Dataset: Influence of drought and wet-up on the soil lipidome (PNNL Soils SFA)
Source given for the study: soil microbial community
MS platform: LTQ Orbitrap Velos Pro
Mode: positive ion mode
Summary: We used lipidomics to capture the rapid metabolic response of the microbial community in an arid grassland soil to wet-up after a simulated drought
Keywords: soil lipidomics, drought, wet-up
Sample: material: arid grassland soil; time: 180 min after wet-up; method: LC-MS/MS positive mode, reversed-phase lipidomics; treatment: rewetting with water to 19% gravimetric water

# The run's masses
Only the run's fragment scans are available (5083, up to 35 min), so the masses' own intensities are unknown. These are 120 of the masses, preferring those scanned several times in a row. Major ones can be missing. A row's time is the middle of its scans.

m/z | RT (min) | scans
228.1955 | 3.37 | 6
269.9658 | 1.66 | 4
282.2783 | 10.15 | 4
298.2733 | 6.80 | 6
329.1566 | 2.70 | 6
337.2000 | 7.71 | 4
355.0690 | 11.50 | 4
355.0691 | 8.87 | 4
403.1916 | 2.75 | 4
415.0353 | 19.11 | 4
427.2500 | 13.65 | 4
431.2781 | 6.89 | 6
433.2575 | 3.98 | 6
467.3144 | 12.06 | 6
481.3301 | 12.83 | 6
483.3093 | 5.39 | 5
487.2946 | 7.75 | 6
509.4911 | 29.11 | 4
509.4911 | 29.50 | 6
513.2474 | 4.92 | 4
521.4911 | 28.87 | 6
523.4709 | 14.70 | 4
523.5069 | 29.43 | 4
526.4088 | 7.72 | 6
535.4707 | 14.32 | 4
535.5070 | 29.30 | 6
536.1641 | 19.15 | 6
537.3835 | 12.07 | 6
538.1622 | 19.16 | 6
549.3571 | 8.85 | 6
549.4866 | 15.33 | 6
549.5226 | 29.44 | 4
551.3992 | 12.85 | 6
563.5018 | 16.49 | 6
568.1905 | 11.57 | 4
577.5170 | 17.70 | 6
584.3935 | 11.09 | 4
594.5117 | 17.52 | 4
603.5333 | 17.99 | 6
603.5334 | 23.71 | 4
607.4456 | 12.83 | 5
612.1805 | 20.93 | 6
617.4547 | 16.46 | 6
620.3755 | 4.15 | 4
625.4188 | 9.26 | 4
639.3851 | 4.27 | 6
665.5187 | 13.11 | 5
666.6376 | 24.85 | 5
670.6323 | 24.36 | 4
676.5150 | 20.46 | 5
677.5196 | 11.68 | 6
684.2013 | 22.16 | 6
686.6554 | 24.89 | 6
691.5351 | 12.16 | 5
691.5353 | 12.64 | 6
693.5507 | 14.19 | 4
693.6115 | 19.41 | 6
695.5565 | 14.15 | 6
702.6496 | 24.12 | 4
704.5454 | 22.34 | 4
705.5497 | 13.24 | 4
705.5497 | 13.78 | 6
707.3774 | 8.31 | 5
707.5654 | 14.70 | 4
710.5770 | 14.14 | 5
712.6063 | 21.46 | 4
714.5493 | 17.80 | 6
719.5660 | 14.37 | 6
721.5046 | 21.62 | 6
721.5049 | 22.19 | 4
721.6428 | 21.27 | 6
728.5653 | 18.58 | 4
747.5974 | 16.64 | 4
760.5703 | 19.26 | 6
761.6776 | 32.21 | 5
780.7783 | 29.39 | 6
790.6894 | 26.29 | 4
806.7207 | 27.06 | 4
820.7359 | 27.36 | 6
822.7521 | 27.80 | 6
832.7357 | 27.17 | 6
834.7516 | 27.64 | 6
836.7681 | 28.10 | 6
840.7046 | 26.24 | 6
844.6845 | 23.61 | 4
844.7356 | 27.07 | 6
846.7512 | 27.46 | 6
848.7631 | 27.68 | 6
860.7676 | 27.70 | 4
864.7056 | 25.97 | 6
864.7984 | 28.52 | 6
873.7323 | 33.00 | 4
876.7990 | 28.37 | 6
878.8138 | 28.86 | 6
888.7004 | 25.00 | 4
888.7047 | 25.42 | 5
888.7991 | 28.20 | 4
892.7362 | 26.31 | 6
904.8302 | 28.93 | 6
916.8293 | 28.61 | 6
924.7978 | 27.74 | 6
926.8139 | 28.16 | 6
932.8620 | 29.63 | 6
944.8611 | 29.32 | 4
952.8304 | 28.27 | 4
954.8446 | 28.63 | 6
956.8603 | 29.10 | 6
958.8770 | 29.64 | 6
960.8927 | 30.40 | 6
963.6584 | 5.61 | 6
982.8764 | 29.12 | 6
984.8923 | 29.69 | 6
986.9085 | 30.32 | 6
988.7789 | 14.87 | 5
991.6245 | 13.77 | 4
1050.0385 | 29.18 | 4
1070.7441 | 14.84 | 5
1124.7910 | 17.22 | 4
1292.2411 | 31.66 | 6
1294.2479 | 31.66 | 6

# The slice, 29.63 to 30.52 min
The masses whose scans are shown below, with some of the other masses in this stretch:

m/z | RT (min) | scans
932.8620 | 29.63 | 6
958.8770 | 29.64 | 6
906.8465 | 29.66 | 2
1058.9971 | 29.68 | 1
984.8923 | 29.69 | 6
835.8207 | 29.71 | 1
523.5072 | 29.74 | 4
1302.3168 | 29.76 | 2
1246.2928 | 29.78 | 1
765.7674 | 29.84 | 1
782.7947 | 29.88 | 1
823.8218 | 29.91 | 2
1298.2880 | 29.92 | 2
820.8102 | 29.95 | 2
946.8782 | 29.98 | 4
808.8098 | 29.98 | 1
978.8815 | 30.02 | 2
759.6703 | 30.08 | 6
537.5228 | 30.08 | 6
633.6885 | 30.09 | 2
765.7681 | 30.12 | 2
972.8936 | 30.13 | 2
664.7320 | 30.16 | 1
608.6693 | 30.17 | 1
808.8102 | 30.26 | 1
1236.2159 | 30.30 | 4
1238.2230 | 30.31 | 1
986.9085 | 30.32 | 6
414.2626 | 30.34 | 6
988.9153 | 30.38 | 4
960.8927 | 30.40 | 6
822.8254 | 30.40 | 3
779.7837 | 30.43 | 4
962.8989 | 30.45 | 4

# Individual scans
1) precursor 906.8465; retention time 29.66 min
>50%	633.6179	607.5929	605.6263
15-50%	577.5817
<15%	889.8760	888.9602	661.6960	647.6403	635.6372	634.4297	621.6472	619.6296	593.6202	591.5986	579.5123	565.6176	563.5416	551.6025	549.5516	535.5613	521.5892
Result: Tentative composition C57H112NO6+. This scan alone may not settle the call.

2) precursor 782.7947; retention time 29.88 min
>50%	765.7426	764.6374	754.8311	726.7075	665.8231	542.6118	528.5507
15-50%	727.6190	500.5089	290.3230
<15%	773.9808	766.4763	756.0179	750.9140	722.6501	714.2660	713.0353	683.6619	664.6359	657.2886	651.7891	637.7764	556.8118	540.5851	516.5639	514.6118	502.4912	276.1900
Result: Tentative composition C50H104NO4+. Another ion of the same compound would help confirm this.

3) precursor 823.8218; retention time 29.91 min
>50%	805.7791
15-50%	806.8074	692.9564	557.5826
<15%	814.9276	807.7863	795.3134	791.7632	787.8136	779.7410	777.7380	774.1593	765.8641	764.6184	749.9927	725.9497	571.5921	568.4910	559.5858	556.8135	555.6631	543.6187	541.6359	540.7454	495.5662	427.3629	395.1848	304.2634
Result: Tentative composition C52H107N2O4+. This scan alone may not settle the call.

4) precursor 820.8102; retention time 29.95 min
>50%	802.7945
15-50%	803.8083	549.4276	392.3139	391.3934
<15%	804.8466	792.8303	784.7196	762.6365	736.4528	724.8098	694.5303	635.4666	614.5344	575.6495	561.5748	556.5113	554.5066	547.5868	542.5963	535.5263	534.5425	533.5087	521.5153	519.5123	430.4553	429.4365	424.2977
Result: Tentative composition C53H106NO4+.

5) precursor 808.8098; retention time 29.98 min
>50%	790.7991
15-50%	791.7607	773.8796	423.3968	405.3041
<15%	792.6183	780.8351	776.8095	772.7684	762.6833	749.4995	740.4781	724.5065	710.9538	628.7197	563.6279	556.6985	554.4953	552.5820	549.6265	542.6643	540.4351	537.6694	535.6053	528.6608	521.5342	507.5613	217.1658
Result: Precursor loses H2O to 790.7991. Likely the lipid Cer 52:0;O3 (C52H105NO4, [M+H]+). Estimated probability 0.74.

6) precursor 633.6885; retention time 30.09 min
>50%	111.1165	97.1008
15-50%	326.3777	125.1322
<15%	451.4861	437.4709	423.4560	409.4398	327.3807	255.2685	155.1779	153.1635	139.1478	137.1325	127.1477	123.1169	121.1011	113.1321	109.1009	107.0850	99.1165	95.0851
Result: Ion C44H89O+, likely [M+H]+ of C44H88O; structure open. Estimated probability 0.86.
Candidates for C44H88O [M+H]+, with the chance of each: 2-dotetracontyloxirane, CCCCCCCCCCCCCCCCCCCCCCCCCCCCCCCCCCCCCCCCCCC1CO1, p=4%; tetratetracontan-22-one, CCCCCCCCCCCCCCCCCCCCCCC(=O)CCCCCCCCCCCCCCCCCCCCC, p=4%; not listed, p=92%

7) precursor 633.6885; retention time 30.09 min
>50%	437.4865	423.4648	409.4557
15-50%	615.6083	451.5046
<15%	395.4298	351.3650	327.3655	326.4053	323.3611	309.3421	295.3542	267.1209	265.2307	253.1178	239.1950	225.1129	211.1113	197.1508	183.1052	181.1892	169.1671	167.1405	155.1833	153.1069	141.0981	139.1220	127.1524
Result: Tentative composition C44H89O+. This scan alone may not settle the call. Much of the strong signal is not assigned to this ion.

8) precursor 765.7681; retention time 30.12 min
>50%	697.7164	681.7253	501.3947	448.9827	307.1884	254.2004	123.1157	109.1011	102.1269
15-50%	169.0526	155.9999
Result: Tentative composition C50H101O4+. This scan alone may not settle the call.

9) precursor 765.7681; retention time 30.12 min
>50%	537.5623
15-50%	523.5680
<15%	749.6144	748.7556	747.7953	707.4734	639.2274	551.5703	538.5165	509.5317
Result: Tentative composition C50H101O4+. This scan alone may not settle the call.

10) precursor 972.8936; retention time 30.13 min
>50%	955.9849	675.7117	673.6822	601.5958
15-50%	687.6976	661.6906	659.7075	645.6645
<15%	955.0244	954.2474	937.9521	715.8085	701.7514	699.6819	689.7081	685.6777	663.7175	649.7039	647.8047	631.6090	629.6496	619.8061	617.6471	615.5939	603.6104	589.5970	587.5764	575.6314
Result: Tentative composition C62H118NO6+.

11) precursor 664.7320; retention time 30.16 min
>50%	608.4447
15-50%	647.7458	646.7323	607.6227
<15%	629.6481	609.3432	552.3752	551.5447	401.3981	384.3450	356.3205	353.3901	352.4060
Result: Likely inorganic or metal-containing ion. This scan alone may not settle the call. Estimated probability 0.76.

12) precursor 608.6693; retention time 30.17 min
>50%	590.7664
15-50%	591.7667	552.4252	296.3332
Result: Tentative composition C41H86NO+. This scan alone may not settle the call.

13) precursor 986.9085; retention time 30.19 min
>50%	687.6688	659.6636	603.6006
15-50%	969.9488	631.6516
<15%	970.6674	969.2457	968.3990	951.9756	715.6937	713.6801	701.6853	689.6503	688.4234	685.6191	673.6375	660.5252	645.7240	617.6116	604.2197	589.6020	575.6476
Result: Assigned ions: 715.6937 C48H91O3+, 575.6476 C41H83+. Tentative composition C63H120NO6+.

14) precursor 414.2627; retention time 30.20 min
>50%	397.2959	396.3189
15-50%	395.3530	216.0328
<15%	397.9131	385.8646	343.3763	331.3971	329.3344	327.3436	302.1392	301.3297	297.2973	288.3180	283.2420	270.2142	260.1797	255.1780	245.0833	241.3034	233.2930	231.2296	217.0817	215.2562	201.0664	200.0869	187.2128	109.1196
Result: The ion is C25H36NO4+. This scan alone may not settle the call. Much of the strong signal is not assigned to this ion.

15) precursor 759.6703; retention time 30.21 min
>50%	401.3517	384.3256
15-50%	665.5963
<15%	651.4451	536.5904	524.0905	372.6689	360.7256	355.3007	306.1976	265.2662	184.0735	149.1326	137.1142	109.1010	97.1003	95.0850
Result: Low-mass fragments fit 95.0850 C7H11+. Ranked ion formulas (unconfirmed): C44H92N2O5P+, score 0.11.

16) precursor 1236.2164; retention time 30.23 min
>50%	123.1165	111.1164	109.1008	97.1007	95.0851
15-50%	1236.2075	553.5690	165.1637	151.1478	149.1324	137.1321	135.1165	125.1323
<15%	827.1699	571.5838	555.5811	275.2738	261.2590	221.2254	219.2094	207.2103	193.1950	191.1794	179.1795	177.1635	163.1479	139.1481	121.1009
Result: Low-mass fragments fit 123.1165 C9H15+, 111.1164 C8H15+, 109.1008 C8H13+, 97.1007 C7H13+, 95.0851 C7H11+.

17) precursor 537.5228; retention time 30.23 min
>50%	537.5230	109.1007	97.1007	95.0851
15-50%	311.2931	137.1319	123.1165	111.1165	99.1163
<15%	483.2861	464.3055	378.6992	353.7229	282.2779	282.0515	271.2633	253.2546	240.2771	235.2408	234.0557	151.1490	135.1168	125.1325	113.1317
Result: Low-mass fragments fit 123.1165 C9H15+, 111.1165 C8H15+, 109.1007 C8H13+, 97.1007 C7H13+, 95.0851 C7H11+. Ranked ion formulas (unconfirmed): C35H69O3+, score 0.83. The first would be C35H68O3 as [M+H]+.

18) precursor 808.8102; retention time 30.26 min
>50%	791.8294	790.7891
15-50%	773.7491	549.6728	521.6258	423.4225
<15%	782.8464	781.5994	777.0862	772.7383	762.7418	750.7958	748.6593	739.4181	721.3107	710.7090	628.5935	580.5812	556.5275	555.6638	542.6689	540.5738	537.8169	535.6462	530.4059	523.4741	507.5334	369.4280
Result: Tentative composition C52H106NO4+.

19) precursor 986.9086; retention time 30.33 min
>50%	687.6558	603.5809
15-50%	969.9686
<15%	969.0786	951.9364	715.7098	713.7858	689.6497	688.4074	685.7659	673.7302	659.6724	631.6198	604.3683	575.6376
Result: The ion is C63H120NO6+. This scan alone may not settle the call.

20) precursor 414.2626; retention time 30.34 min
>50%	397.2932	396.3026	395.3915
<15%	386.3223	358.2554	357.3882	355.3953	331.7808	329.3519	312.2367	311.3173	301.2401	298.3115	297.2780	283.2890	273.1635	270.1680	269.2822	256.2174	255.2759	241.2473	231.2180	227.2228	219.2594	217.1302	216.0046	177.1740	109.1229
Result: The ion is C25H36NO4+. This scan alone may not settle the call. Much of the strong signal is not assigned to this ion.

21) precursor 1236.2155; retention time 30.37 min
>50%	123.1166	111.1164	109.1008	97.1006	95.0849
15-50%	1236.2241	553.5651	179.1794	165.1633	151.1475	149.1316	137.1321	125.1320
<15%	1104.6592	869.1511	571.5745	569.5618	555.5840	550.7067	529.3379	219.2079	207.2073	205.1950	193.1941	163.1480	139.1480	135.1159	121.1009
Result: Low-mass fragments fit 123.1166 C9H15+, 111.1164 C8H15+, 109.1008 C8H13+, 97.1006 C7H13+, 95.0849 C7H11+.

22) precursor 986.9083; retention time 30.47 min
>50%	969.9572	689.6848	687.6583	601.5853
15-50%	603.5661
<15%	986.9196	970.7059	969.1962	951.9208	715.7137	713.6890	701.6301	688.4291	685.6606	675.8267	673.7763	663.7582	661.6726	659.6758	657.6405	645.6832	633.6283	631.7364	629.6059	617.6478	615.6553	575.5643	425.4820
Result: The ion is C63H120NO6+. This scan alone may not settle the call.

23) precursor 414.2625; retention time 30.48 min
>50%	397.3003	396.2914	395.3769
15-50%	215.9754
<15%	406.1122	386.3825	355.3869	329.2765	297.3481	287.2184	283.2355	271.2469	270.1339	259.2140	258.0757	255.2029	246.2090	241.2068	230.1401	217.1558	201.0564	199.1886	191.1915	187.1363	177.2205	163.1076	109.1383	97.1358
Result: The ion is C25H36NO4+. This scan alone may not settle the call. Much of the strong signal is not assigned to this ion.

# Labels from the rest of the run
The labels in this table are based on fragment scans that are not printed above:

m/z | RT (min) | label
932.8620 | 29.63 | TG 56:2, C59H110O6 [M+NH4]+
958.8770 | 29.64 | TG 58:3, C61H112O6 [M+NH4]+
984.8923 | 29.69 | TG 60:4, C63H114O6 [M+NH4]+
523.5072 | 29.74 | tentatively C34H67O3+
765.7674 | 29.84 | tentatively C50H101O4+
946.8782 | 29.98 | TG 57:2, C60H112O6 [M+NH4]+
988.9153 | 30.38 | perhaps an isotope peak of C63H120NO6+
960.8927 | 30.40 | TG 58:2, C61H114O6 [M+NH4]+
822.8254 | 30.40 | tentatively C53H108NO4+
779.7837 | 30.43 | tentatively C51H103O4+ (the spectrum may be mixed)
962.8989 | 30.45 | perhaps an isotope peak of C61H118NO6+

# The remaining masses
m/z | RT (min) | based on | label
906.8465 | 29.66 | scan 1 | tentatively C57H112NO6+
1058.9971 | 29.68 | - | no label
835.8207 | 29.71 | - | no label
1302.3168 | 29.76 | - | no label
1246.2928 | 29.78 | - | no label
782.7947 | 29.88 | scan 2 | tentatively C50H104NO4+
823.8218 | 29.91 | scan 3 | tentatively C52H107N2O4+
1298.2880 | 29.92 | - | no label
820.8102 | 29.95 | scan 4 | tentatively C53H106NO4+
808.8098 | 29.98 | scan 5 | likely Cer 52:0;O3, C52H105NO4 [M+H]+
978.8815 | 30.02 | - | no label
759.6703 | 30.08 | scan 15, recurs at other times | no label (perhaps background, or a peak's tail)
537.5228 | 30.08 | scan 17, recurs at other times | no label (perhaps background, or a peak's tail)
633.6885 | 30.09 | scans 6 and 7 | probably C44H88O [M+H]+
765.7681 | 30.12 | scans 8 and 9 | tentatively C50H101O4+
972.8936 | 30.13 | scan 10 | tentatively C62H118NO6+
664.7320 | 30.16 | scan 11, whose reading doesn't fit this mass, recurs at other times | no label (perhaps background, or a peak's tail)
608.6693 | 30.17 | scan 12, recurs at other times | tentatively C41H86NO+ (perhaps background, or a peak's tail)
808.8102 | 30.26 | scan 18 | tentatively C52H106NO4+
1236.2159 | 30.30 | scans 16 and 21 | no label
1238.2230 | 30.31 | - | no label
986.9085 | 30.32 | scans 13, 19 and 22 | tentatively C63H120NO6+
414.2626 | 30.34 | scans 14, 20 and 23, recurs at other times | probably C25H36NO4+ (the spectrum may be mixed) (perhaps background, or a peak's tail)